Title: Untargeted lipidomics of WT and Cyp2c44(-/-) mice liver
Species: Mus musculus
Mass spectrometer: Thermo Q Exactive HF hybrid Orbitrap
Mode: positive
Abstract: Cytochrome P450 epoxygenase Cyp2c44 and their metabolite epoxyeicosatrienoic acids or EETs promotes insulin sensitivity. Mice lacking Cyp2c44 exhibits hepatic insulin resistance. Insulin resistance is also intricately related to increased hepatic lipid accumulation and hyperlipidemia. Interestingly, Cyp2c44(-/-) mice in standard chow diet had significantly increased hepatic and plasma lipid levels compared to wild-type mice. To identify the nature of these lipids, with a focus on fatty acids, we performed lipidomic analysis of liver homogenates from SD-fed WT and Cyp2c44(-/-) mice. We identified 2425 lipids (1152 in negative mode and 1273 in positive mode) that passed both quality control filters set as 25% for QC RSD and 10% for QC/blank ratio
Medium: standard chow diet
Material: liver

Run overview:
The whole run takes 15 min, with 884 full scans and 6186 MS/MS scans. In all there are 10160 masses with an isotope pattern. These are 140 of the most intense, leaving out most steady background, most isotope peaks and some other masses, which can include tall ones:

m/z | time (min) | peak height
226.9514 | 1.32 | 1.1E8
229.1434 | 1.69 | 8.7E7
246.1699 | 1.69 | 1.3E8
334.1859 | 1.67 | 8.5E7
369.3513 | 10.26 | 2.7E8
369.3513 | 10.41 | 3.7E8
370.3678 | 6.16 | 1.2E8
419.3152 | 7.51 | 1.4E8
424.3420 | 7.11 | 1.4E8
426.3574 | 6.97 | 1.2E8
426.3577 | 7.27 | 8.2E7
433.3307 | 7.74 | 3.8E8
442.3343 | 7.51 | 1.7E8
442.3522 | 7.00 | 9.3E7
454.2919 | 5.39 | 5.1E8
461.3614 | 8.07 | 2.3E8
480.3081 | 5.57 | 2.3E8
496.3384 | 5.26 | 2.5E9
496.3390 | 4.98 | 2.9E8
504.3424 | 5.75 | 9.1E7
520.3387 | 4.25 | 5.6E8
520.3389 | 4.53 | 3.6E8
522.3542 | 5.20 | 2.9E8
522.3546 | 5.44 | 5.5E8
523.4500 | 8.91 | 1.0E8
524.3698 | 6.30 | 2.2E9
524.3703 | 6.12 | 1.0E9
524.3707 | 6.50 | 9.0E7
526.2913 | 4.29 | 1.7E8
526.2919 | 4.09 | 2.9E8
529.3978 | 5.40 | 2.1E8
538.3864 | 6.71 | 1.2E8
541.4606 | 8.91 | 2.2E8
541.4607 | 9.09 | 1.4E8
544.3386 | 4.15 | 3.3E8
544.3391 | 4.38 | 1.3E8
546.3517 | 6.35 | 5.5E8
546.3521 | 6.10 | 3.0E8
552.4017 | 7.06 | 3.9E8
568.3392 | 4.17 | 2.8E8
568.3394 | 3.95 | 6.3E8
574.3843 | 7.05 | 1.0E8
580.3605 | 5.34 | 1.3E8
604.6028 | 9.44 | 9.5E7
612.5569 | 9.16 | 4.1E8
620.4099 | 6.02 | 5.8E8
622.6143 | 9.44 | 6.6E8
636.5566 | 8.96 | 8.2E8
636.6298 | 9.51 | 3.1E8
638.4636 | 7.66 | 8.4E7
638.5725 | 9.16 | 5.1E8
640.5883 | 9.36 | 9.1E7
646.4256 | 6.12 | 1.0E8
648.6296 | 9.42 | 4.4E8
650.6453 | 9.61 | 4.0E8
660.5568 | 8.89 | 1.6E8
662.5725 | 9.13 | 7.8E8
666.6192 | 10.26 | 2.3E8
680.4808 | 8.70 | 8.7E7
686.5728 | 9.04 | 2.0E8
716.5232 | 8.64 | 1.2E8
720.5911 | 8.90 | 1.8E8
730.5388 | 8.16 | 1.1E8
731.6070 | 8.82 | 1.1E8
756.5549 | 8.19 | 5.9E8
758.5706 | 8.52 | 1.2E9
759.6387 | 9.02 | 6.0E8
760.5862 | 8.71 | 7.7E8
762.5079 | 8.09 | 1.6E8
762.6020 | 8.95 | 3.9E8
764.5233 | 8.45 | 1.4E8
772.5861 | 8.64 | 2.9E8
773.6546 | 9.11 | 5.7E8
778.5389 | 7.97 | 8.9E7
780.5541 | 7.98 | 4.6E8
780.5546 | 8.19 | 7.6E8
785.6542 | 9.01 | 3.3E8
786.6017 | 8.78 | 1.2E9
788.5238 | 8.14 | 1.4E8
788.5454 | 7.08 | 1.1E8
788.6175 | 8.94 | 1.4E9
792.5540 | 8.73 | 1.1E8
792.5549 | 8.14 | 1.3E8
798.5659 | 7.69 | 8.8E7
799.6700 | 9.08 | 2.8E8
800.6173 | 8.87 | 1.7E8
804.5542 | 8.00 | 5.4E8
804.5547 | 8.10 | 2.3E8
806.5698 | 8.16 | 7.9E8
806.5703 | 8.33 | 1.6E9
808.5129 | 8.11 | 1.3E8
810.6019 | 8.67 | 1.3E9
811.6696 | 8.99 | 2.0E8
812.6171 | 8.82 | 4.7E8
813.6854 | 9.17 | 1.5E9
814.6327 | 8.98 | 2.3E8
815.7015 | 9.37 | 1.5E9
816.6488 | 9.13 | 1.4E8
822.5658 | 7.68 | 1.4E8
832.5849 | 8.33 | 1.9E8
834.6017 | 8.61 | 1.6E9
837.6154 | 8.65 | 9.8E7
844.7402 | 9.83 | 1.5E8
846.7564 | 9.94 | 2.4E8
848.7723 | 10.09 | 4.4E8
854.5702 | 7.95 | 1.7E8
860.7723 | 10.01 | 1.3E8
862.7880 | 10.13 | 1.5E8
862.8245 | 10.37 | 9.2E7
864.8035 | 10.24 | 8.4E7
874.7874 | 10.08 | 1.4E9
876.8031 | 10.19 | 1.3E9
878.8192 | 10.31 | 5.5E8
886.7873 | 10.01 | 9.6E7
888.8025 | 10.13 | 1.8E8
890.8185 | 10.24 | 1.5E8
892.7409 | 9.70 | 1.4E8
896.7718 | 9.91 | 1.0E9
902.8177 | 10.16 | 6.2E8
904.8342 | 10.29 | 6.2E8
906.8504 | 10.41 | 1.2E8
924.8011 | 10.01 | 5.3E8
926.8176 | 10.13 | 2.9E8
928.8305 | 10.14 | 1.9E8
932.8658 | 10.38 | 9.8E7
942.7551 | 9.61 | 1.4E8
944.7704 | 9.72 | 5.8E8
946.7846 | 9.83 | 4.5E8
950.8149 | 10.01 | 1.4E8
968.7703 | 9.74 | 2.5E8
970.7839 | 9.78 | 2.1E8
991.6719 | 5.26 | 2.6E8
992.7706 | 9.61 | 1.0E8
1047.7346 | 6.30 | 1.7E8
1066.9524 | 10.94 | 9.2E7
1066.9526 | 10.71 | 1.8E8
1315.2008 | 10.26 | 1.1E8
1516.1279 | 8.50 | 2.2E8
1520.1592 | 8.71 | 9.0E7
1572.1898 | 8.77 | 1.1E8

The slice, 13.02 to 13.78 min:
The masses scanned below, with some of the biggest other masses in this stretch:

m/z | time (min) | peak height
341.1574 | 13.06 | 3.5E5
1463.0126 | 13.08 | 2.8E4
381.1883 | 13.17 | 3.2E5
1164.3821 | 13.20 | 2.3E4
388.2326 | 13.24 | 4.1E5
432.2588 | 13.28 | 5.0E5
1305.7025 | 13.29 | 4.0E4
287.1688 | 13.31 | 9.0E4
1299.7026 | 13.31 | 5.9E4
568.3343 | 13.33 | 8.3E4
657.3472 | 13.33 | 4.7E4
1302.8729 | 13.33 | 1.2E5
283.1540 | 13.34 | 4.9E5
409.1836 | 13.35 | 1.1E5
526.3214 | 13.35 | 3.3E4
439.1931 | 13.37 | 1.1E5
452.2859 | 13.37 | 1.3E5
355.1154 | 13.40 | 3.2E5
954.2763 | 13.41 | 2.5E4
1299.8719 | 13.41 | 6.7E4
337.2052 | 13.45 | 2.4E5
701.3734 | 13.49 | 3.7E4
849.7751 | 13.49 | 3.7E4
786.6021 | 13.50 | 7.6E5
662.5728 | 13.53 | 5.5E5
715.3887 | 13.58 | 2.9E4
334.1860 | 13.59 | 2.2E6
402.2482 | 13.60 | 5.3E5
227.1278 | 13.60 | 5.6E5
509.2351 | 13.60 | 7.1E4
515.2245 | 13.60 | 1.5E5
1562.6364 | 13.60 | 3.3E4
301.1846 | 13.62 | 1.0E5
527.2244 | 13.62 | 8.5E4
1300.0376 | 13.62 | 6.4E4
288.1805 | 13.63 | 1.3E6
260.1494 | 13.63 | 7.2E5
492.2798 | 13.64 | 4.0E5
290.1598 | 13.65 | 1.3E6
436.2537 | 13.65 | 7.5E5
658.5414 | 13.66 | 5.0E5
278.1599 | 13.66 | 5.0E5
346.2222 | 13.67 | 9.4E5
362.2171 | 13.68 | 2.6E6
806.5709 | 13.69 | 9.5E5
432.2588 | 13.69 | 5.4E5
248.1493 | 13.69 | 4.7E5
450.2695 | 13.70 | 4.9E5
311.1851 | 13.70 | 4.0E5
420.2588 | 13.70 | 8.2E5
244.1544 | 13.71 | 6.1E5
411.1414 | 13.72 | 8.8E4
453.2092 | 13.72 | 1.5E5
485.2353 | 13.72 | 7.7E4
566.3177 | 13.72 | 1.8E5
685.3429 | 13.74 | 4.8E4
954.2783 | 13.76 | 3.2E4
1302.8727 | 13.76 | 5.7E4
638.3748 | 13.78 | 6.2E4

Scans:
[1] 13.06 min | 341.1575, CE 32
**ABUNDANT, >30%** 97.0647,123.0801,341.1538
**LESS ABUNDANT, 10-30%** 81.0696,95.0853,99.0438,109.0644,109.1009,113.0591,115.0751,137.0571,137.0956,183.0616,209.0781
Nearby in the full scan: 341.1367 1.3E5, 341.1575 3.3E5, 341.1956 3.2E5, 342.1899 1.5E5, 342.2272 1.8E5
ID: Formula candidates: C15H26NaO7+, score 0.52. If right, neutral C15H26O7, [M+Na]+. Under C15H26NaO7+: assigned ions: 209.0781 C9H14NaO4+, 183.0616 C7H12NaO4+, 137.0956 C9H13O+, 137.0571 C6H10NaO2+, 115.0751 C6H11O2+, 113.0591 C6H9O2+, 109.1009 C8H13+, 109.0644 C7H9O+, 99.0438 C5H7O2+, 97.0647 C6H9O+, 95.0853 C7H11+, 81.0696 C6H9+. The spectrum may be mixed.

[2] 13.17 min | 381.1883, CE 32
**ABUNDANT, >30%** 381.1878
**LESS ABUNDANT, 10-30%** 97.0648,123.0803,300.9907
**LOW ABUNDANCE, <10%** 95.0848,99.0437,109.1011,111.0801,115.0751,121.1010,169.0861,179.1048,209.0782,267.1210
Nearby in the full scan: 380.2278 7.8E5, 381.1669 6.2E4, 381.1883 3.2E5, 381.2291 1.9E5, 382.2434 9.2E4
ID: Ion C18H30NaO7+, likely [M+Na]+ of C18H30O7; structure open. Confidence 0.83. The spectrum may be mixed.
Peaks: m/z 381.1878 C18H30NaO7+ (precursor) | m/z 209.0782 C9H14NaO4+ | m/z 179.1048 C9H16NaO2+ | m/z 169.0861 C9H13O3+ | m/z 115.0751 C6H11O2+ | m/z 111.0801 C7H11O+ | m/z 109.1011 C8H13+ | m/z 99.0437 C5H7O2+ | m/z 97.0648 C6H9O+ | m/z 95.0848 C7H11+

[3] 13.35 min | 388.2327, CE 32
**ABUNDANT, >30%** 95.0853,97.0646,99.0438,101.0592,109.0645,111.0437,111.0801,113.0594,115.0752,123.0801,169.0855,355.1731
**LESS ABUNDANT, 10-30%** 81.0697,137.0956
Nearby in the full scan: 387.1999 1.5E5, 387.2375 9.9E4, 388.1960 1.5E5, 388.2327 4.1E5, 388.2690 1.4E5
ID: Tentative composition C19H34NO7+. This ion alone may not settle the call. Confidence 0.84.
Peaks: m/z 169.0855 C9H13O3+ | m/z 137.0956 C9H13O+ | m/z 115.0752 C6H11O2+ | m/z 113.0594 C6H9O2+ | m/z 111.0801 C7H11O+ | m/z 111.0437 C6H7O2+ | m/z 109.0645 C7H9O+ | m/z 101.0592 C5H9O2+ | m/z 99.0438 C5H7O2+ | m/z 97.0646 C6H9O+ | m/z 95.0853 C7H11+ | m/z 81.0697 C6H9+

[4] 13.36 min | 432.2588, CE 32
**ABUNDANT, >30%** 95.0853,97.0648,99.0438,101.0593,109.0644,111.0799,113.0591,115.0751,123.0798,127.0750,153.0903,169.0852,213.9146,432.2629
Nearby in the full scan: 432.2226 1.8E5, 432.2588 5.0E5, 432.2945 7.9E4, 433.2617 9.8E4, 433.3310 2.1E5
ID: Formula candidates: C21H38NO8+, score 0.50. Under C21H38NO8+: assigned product ions: 169.0852 C9H13O3+, 153.0903 C9H13O2+, 127.0750 C7H11O2+, 115.0751 C6H11O2+, 113.0591 C6H9O2+, 111.0799 C7H11O+, 109.0644 C7H9O+, 101.0593 C5H9O2+, 99.0438 C5H7O2+, 97.0648 C6H9O+, 95.0853 C7H11+.

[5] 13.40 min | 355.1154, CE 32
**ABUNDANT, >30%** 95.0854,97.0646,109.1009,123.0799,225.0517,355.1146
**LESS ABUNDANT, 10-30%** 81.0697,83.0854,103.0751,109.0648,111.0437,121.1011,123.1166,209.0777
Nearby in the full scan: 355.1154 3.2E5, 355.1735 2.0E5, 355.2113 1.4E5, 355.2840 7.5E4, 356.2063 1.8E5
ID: Ion C15H24KO7+, likely [M+K]+ of C15H24O7; structure open. This ion alone may not settle the call. Confidence 0.84. The spectrum may be mixed.
Peaks: m/z 355.1146 C15H24KO7+ (precursor) | m/z 225.0517 C9H14KO4+ | m/z 111.0437 C6H7O2+ | m/z 109.1009 C8H13+ | m/z 109.0648 C7H9O+ | m/z 103.0751 C5H11O2+ | m/z 97.0646 C6H9O+ | m/z 95.0854 C7H11+ | m/z 83.0854 C6H11+ | m/z 81.0697 C6H9+

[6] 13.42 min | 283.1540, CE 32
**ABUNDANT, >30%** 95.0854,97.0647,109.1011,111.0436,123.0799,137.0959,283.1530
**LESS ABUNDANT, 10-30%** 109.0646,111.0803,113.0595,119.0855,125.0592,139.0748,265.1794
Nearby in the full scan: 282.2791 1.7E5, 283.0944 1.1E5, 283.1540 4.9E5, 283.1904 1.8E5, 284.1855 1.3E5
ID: Ion C15H23O5+, likely [M+H]+ of C15H22O5; structure open. Confidence 0.74. The spectrum may be mixed.
Peaks: m/z 283.1530 C15H23O5+ (precursor) | m/z 139.0748 C8H11O2+ | m/z 137.0959 C9H13O+ | m/z 125.0592 C7H9O2+ | m/z 119.0855 C9H11+ | m/z 113.0595 C6H9O2+ | m/z 111.0803 C7H11O+ | m/z 111.0436 C6H7O2+ | m/z 109.1011 C8H13+ | m/z 109.0646 C7H9O+ | m/z 97.0647 C6H9O+ | m/z 95.0854 C7H11+
Possible structures for C15H22O5 [M+H]+ (probability): 0.29 artemisinin, CC1CCC2C(C)C(=O)OC3OC4(C)CCC1C32OO4 | 0.09 CC(C=CC1(O)C2(C)COC1(C)CC(O)C2)=CC(=O)O | 0.05 CC1CCC23OOC(C)(O2)C2OC3(C1)C(C)C(=O)C2C | 0.57 not listed

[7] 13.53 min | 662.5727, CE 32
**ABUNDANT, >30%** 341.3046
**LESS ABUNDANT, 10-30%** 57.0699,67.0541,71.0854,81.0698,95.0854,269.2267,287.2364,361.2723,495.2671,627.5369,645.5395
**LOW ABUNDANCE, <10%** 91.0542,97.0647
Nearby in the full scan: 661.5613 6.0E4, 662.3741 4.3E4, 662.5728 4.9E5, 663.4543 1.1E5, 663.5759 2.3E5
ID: Lipid: DG 18:0_20:4 (C41H72O5, [M+NH4]+).
Peaks: m/z 627.5369 C41H71O4+ | m/z 361.2723 C23H37O3+ | m/z 341.3046 C21H41O3+ | m/z 287.2364 C20H31O+ | m/z 269.2267 C20H29+ | m/z 97.0647 C6H9O+ | m/z 95.0854 C7H11+ | m/z 91.0542 C7H7+ | m/z 81.0698 C6H9+ | m/z 71.0854 C5H11+ | m/z 67.0541 C5H7+ | m/z 57.0699 C4H9+

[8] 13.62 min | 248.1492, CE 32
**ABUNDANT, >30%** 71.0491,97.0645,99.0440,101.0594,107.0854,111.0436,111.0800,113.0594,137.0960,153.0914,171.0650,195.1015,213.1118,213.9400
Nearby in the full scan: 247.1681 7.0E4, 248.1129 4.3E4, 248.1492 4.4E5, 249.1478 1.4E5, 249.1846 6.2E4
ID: Ion formula C11H22NO5+; adduct and structure open. Confidence 1.00.
Peaks: m/z 213.1118 C11H17O4+ | m/z 195.1015 C11H15O3+ | m/z 171.0650 C8H11O4+ | m/z 153.0914 C9H13O2+ | m/z 137.0960 C9H13O+ | m/z 113.0594 C6H9O2+ | m/z 111.0800 C7H11O+ | m/z 111.0436 C6H7O2+ | m/z 107.0854 C8H11+ | m/z 101.0594 C5H9O2+ | m/z 99.0440 C5H7O2+ | m/z 97.0645 C6H9O+ | m/z 71.0491 C4H7O+

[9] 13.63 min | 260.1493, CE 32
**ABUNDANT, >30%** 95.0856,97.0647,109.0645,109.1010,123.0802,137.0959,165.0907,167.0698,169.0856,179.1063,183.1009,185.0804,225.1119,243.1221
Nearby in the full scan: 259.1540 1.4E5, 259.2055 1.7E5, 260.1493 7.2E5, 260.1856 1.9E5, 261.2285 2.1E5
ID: Ion formula C12H22NO5+; adduct and structure open. Confidence 1.00.
Peaks: m/z 243.1221 C12H19O5+ | m/z 225.1119 C12H17O4+ | m/z 185.0804 C9H13O4+ | m/z 183.1009 C10H15O3+ | m/z 179.1063 C11H15O2+ | m/z 169.0856 C9H13O3+ | m/z 167.0698 C9H11O3+ | m/z 165.0907 C10H13O2+ | m/z 137.0959 C9H13O+ | m/z 109.1010 C8H13+ | m/z 109.0645 C7H9O+ | m/z 97.0647 C6H9O+ | m/z 95.0856 C7H11+

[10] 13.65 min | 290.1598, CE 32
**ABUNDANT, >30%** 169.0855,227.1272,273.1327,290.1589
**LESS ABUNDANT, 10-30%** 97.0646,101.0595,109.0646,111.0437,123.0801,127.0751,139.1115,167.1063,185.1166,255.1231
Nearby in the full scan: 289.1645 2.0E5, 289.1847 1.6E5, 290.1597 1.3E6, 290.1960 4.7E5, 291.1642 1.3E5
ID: Ion formula C13H24NO6+; adduct and structure open. Confidence 0.98.
Peaks: m/z 290.1589 C13H24NO6+ (precursor) | m/z 273.1327 C13H21O6+ | m/z 255.1231 C13H19O5+ | m/z 227.1272 C12H19O4+ | m/z 185.1166 C10H17O3+ | m/z 169.0855 C9H13O3+ | m/z 167.1063 C10H15O2+ | m/z 139.1115 C9H15O+ | m/z 127.0751 C7H11O2+ | m/z 111.0437 C6H7O2+ | m/z 109.0646 C7H9O+ | m/z 101.0595 C5H9O2+ | m/z 97.0646 C6H9O+

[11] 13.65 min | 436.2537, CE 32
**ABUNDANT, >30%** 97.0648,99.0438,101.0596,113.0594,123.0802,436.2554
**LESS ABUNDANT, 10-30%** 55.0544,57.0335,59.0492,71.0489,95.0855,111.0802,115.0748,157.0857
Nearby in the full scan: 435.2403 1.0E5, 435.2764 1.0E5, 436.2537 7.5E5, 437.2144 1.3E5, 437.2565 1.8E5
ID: Ion C20H38NO9+, likely [M+NH4]+ of C20H34O9; structure open. Confidence 0.93.
Peaks: m/z 436.2554 C20H38NO9+ (precursor) | m/z 157.0857 C8H13O3+ | m/z 115.0748 C6H11O2+ | m/z 113.0594 C6H9O2+ | m/z 111.0802 C7H11O+ | m/z 101.0596 C5H9O2+ | m/z 99.0438 C5H7O2+ | m/z 97.0648 C6H9O+ | m/z 95.0855 C7H11+ | m/z 71.0489 C4H7O+ | m/z 59.0492 C3H7O+ | m/z 57.0335 C3H5O+ | m/z 55.0544 C4H7+

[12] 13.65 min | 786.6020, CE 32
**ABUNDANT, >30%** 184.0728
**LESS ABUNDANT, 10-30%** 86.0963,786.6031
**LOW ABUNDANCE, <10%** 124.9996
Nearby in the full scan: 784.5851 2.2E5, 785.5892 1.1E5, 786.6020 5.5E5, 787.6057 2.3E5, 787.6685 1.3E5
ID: Level 3: PC 36:2 | C44H84NO8P | [M+H]+. Only the total of carbons and double bonds is known.
Peaks: m/z 786.6031 C44H85NO8P+ (precursor) | m/z 184.0728 C5H15NO4P+ | m/z 124.9996 C2H6O4P+ | m/z 86.0963 C5H12N+

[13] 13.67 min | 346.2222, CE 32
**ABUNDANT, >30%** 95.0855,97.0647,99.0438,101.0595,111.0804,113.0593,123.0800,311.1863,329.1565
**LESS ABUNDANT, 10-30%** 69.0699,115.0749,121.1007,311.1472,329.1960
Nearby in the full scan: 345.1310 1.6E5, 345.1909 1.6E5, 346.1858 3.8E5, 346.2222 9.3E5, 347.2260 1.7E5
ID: Ion formula C17H32NO6+; adduct and structure open. Confidence 0.96.
Peaks: m/z 329.1960 C17H29O6+ | m/z 311.1863 C17H27O5+ | m/z 115.0749 C6H11O2+ | m/z 113.0593 C6H9O2+ | m/z 111.0804 C7H11O+ | m/z 101.0595 C5H9O2+ | m/z 99.0438 C5H7O2+ | m/z 97.0647 C6H9O+ | m/z 95.0855 C7H11+ | m/z 69.0699 C5H9+

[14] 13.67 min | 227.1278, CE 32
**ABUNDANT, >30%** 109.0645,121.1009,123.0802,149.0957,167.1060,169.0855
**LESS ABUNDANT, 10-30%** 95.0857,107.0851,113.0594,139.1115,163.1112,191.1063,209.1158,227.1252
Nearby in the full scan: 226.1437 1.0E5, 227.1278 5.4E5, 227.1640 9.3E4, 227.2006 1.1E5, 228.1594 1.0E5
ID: Ion formula C12H19O4+; adduct and structure open. Confidence 0.99.
Peaks: m/z 227.1252 C12H19O4+ (precursor) | m/z 209.1158 C12H17O3+ | m/z 191.1063 C12H15O2+ | m/z 169.0855 C9H13O3+ | m/z 167.1060 C10H15O2+ | m/z 163.1112 C11H15O+ | m/z 149.0957 C10H13O+ | m/z 139.1115 C9H15O+ | m/z 113.0594 C6H9O2+ | m/z 109.0645 C7H9O+ | m/z 107.0851 C8H11+ | m/z 95.0857 C7H11+

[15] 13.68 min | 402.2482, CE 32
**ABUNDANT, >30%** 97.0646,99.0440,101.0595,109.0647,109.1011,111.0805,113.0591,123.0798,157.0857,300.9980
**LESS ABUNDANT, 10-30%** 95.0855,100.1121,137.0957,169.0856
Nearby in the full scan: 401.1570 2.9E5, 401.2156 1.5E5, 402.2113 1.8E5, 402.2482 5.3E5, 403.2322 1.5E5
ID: Tentative composition C20H36NO7+. Confidence 0.68.
Peaks: m/z 169.0856 C9H13O3+ | m/z 157.0857 C8H13O3+ | m/z 137.0957 C9H13O+ | m/z 113.0591 C6H9O2+ | m/z 111.0805 C7H11O+ | m/z 109.1011 C8H13+ | m/z 109.0647 C7H9O+ | m/z 101.0595 C5H9O2+ | m/z 99.0440 C5H7O2+ | m/z 97.0646 C6H9O+ | m/z 95.0855 C7H11+

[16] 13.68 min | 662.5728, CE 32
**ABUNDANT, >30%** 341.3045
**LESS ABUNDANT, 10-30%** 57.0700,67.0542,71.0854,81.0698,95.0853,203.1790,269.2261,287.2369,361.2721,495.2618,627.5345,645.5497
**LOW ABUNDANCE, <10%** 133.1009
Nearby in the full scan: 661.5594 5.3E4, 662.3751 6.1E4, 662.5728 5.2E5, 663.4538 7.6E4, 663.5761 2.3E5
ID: [M+NH4]+ of DG 18:0_20:4, C41H72O5 (rule-based lipid annotation). Chain lengths come from the fragments; sn-positions and double-bond positions are open.
Peaks: m/z 627.5345 C41H71O4+ | m/z 361.2721 C23H37O3+ | m/z 341.3045 C21H41O3+ | m/z 287.2369 C20H31O+ | m/z 269.2261 C20H29+ | m/z 203.1790 C15H23+ | m/z 133.1009 C10H13+ | m/z 95.0853 C7H11+ | m/z 81.0698 C6H9+ | m/z 71.0854 C5H11+ | m/z 67.0542 C5H7+ | m/z 57.0700 C4H9+

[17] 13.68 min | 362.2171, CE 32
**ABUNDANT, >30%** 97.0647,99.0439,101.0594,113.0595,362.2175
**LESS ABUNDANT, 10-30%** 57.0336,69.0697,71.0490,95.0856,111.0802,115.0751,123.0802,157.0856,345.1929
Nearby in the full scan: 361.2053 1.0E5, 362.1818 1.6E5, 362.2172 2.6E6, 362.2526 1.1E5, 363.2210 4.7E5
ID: Ion formula C17H32NO7+; adduct and structure open. Confidence 0.97.
Peaks: m/z 362.2175 C17H32NO7+ (precursor) | m/z 157.0856 C8H13O3+ | m/z 115.0751 C6H11O2+ | m/z 113.0595 C6H9O2+ | m/z 111.0802 C7H11O+ | m/z 101.0594 C5H9O2+ | m/z 99.0439 C5H7O2+ | m/z 97.0647 C6H9O+ | m/z 95.0856 C7H11+ | m/z 71.0490 C4H7O+ | m/z 69.0697 C5H9+ | m/z 57.0336 C3H5O+

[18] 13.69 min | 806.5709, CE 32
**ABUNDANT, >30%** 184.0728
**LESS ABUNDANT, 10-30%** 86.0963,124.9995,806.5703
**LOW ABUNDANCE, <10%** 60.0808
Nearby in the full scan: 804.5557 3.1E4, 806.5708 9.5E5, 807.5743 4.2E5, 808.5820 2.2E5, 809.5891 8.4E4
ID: [M+H]+ of PC 38:6, C46H80NO8P (rule-based lipid annotation).
Peaks: m/z 806.5703 C46H81NO8P+ (precursor) | m/z 184.0728 C5H15NO4P+ | m/z 124.9995 C2H6O4P+ | m/z 86.0963 C5H12N+ | m/z 60.0808 C3H10N+

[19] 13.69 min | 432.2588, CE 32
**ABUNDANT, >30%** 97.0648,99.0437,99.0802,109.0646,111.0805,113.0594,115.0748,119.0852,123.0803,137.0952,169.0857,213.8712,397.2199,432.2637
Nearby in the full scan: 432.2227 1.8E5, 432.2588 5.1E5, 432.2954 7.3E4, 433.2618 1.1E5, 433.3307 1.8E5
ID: Losses from the precursor: H2O + NH3 to 397.2199. Formula candidates: C21H38NO8+, score 0.60. Under C21H38NO8+: fragment formulas: 397.2199 C21H33O7+, 169.0857 C9H13O3+, 137.0952 C9H13O+, 119.0852 C9H11+, 115.0748 C6H11O2+, 113.0594 C6H9O2+, 111.0805 C7H11O+, 109.0646 C7H9O+, 99.0802 C6H11O+, 99.0437 C5H7O2+, 97.0648 C6H9O+.

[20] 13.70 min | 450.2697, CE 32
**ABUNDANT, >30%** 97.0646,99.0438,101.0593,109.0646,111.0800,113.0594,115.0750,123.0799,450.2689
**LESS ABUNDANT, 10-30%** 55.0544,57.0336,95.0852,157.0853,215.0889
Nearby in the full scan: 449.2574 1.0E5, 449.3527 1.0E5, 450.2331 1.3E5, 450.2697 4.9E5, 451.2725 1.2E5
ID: Ion C21H40NO9+, likely [M+NH4]+ of C21H36O9; structure open. Confidence 0.93.
Peaks: m/z 450.2689 C21H40NO9+ (precursor) | m/z 157.0853 C8H13O3+ | m/z 115.0750 C6H11O2+ | m/z 113.0594 C6H9O2+ | m/z 111.0800 C7H11O+ | m/z 109.0646 C7H9O+ | m/z 101.0593 C5H9O2+ | m/z 99.0438 C5H7O2+ | m/z 97.0646 C6H9O+ | m/z 95.0852 C7H11+ | m/z 57.0336 C3H5O+ | m/z 55.0544 C4H7+

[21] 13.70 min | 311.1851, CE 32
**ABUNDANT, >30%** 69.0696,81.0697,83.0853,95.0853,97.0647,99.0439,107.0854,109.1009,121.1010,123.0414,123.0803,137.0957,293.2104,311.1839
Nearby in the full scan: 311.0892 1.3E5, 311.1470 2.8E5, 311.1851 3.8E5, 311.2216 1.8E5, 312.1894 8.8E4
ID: Tentative composition C17H27O5+. This scan alone may not settle the call. Confidence 0.78. The spectrum may be mixed.
Peaks: m/z 311.1839 C17H27O5+ (precursor) | m/z 137.0957 C9H13O+ | m/z 109.1009 C8H13+ | m/z 107.0854 C8H11+ | m/z 99.0439 C5H7O2+ | m/z 97.0647 C6H9O+ | m/z 95.0853 C7H11+ | m/z 83.0853 C6H11+ | m/z 81.0697 C6H9+ | m/z 69.0696 C5H9+

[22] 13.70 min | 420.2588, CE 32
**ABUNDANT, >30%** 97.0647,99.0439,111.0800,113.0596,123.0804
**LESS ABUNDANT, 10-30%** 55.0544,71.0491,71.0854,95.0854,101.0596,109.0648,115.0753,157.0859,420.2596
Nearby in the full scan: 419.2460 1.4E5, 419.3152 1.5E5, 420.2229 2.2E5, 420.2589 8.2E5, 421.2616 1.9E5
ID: Ion C20H38NO8+, likely [M+NH4]+ of C20H34O8; structure open. Confidence 0.91.
Peaks: m/z 420.2596 C20H38NO8+ (precursor) | m/z 157.0859 C8H13O3+ | m/z 115.0753 C6H11O2+ | m/z 113.0596 C6H9O2+ | m/z 111.0800 C7H11O+ | m/z 109.0648 C7H9O+ | m/z 101.0596 C5H9O2+ | m/z 99.0439 C5H7O2+ | m/z 97.0647 C6H9O+ | m/z 95.0854 C7H11+ | m/z 71.0854 C5H11+ | m/z 71.0491 C4H7O+ | m/z 55.0544 C4H7+

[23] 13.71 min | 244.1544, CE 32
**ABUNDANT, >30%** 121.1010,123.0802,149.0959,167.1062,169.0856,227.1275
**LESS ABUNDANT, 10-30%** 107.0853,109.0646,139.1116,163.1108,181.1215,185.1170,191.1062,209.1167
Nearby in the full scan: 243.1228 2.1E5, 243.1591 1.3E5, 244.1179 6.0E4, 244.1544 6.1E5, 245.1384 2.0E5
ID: Ion formula C12H22NO4+; adduct and structure open. Confidence 1.00.
Peaks: m/z 227.1275 C12H19O4+ | m/z 209.1167 C12H17O3+ | m/z 191.1062 C12H15O2+ | m/z 185.1170 C10H17O3+ | m/z 181.1215 C11H17O2+ | m/z 169.0856 C9H13O3+ | m/z 167.1062 C10H15O2+ | m/z 163.1108 C11H15O+ | m/z 149.0959 C10H13O+ | m/z 139.1116 C9H15O+ | m/z 109.0646 C7H9O+ | m/z 107.0853 C8H11+

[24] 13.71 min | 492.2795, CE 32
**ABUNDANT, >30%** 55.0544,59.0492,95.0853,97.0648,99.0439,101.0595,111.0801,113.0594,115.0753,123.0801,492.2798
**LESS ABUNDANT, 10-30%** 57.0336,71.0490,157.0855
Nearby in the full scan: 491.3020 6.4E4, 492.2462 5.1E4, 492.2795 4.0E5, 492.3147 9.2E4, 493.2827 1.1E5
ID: Ion formula C23H42NO10+; adduct and structure open. This scan alone may not settle the call. Confidence 0.91.
Peaks: m/z 492.2798 C23H42NO10+ (precursor) | m/z 157.0855 C8H13O3+ | m/z 115.0753 C6H11O2+ | m/z 113.0594 C6H9O2+ | m/z 111.0801 C7H11O+ | m/z 101.0595 C5H9O2+ | m/z 99.0439 C5H7O2+ | m/z 97.0648 C6H9O+ | m/z 95.0853 C7H11+ | m/z 71.0490 C4H7O+ | m/z 59.0492 C3H7O+ | m/z 57.0336 C3H5O+ | m/z 55.0544 C4H7+

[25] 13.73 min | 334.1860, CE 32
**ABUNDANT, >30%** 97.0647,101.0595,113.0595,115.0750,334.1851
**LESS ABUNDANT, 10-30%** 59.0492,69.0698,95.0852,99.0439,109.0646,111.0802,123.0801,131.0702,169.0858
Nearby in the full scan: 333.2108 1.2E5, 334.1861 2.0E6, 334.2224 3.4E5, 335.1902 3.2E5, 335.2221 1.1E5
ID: Ion formula C15H28NO7+; adduct and structure open. Confidence 0.98.
Peaks: m/z 334.1851 C15H28NO7+ (precursor) | m/z 169.0858 C9H13O3+ | m/z 131.0702 C6H11O3+ | m/z 115.0750 C6H11O2+ | m/z 113.0595 C6H9O2+ | m/z 111.0802 C7H11O+ | m/z 109.0646 C7H9O+ | m/z 101.0595 C5H9O2+ | m/z 99.0439 C5H7O2+ | m/z 97.0647 C6H9O+ | m/z 95.0852 C7H11+ | m/z 69.0698 C5H9+ | m/z 59.0492 C3H7O+

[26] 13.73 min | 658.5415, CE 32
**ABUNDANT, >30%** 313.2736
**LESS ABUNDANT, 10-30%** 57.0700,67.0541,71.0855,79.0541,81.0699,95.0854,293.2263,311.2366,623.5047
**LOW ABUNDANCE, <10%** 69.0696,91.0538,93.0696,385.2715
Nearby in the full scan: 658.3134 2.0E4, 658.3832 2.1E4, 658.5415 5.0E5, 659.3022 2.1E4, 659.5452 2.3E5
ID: Level 3: DG 16:0_22:6 | C41H68O5 | [M+NH4]+. Chain lengths come from the fragments; sn-positions and double-bond positions are open.
Peaks: m/z 623.5047 C41H67O4+ | m/z 385.2715 C25H37O3+ | m/z 313.2736 C19H37O3+ | m/z 311.2366 C22H31O+ | m/z 293.2263 C22H29+ | m/z 95.0854 C7H11+ | m/z 93.0696 C7H9+ | m/z 91.0538 C7H7+ | m/z 81.0699 C6H9+ | m/z 79.0541 C6H7+ | m/z 71.0855 C5H11+ | m/z 69.0696 C5H9+ | m/z 67.0541 C5H7+ | m/z 57.0700 C4H9+

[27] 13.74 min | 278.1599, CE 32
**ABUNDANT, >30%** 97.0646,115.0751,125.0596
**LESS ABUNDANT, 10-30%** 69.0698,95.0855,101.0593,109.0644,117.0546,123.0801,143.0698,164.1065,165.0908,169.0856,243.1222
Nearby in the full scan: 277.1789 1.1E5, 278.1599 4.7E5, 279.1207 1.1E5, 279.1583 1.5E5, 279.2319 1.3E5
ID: Ion C12H24NO6+, likely [M+NH4]+ of C12H20O6; structure open. Confidence 0.92.
Peaks: m/z 243.1222 C12H19O5+ | m/z 169.0856 C9H13O3+ | m/z 165.0908 C10H13O2+ | m/z 164.1065 C10H14NO+ | m/z 143.0698 C7H11O3+ | m/z 125.0596 C7H9O2+ | m/z 117.0546 C5H9O3+ | m/z 115.0751 C6H11O2+ | m/z 109.0644 C7H9O+ | m/z 101.0593 C5H9O2+ | m/z 97.0646 C6H9O+ | m/z 95.0855 C7H11+ | m/z 69.0698 C5H9+

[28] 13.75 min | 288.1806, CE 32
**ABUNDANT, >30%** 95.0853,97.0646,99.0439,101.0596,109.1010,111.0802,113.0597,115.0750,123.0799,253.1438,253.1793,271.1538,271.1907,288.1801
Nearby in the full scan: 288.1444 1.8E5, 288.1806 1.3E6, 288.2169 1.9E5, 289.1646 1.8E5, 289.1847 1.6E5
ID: Tentative composition C14H26NO5+. Confidence 0.89.
Peaks: m/z 288.1801 C14H26NO5+ (precursor) | m/z 271.1538 C14H23O5+ | m/z 253.1438 C14H21O4+ | m/z 115.0750 C6H11O2+ | m/z 113.0597 C6H9O2+ | m/z 111.0802 C7H11O+ | m/z 109.1010 C8H13+ | m/z 101.0596 C5H9O2+ | m/z 99.0439 C5H7O2+ | m/z 97.0646 C6H9O+ | m/z 95.0853 C7H11+

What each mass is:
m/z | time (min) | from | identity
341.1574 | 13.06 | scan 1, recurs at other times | not assigned (perhaps background, or a peak's tail)
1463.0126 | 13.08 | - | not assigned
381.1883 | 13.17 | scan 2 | probably C18H30O7 [M+Na]+ (the spectrum may be mixed)
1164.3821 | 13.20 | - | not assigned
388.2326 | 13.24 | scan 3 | tentatively C19H34NO7+
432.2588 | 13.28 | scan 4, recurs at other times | not assigned (perhaps background, or a peak's tail)
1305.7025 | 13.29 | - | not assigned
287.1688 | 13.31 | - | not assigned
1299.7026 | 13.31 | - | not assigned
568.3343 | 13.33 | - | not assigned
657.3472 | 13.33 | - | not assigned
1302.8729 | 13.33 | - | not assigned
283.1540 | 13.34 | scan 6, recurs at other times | probably C15H22O5 [M+H]+ (the spectrum may be mixed) (perhaps background, or a peak's tail)
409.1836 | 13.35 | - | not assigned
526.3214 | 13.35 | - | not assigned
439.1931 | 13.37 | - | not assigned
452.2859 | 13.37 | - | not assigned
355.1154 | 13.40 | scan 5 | probably C15H24O7 [M+K]+ (the spectrum may be mixed)
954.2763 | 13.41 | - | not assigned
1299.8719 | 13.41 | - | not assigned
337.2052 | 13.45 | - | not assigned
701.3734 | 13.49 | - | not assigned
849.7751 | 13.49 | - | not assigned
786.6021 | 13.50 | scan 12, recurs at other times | PC 36:2, C44H84NO8P [M+H]+ (perhaps background, or a peak's tail)
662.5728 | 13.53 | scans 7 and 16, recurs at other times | DG 18:0_20:4, C41H72O5 [M+NH4]+ (perhaps background, or a peak's tail)
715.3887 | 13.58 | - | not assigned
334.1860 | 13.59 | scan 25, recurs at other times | C15H28NO7+ (perhaps background, or a peak's tail)
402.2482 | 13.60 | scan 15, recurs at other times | tentatively C20H36NO7+ (perhaps background, or a peak's tail)
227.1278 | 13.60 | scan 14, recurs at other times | C12H19O4+ (perhaps background, or a peak's tail)
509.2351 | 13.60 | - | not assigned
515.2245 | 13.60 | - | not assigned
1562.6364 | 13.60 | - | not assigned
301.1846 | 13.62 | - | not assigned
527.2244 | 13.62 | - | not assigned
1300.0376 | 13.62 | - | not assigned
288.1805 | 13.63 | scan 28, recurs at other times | tentatively C14H26NO5+ (perhaps background, or a peak's tail)
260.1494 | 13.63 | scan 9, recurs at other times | C12H22NO5+ (perhaps background, or a peak's tail)
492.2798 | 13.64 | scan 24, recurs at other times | probably C23H42NO10+ (perhaps background, or a peak's tail)
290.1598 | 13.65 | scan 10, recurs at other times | C13H24NO6+ (perhaps background, or a peak's tail)
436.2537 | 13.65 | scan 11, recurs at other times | probably C20H34O9 [M+NH4]+ (perhaps background, or a peak's tail)
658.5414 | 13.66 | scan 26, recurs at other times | DG 16:0_22:6, C41H68O5 [M+NH4]+ (perhaps background, or a peak's tail)
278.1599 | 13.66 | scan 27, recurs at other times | probably C12H20O6 [M+NH4]+ (perhaps background, or a peak's tail)
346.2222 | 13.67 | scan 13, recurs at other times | C17H32NO6+ (perhaps background, or a peak's tail)
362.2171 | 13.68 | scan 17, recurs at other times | C17H32NO7+ (perhaps background, or a peak's tail)
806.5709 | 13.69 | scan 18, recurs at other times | PC 38:6, C46H80NO8P [M+H]+ (perhaps background, or a peak's tail)
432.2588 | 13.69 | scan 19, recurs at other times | not assigned (perhaps background, or a peak's tail)
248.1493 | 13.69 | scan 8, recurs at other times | C11H22NO5+ (perhaps background, or a peak's tail)
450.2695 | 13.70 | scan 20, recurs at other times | probably C21H36O9 [M+NH4]+ (perhaps background, or a peak's tail)
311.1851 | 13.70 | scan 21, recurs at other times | tentatively C17H27O5+ (the spectrum may be mixed) (perhaps background, or a peak's tail)
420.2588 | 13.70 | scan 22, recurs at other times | probably C20H34O8 [M+NH4]+ (perhaps background, or a peak's tail)
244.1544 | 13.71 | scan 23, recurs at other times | C12H22NO4+ (perhaps background, or a peak's tail)
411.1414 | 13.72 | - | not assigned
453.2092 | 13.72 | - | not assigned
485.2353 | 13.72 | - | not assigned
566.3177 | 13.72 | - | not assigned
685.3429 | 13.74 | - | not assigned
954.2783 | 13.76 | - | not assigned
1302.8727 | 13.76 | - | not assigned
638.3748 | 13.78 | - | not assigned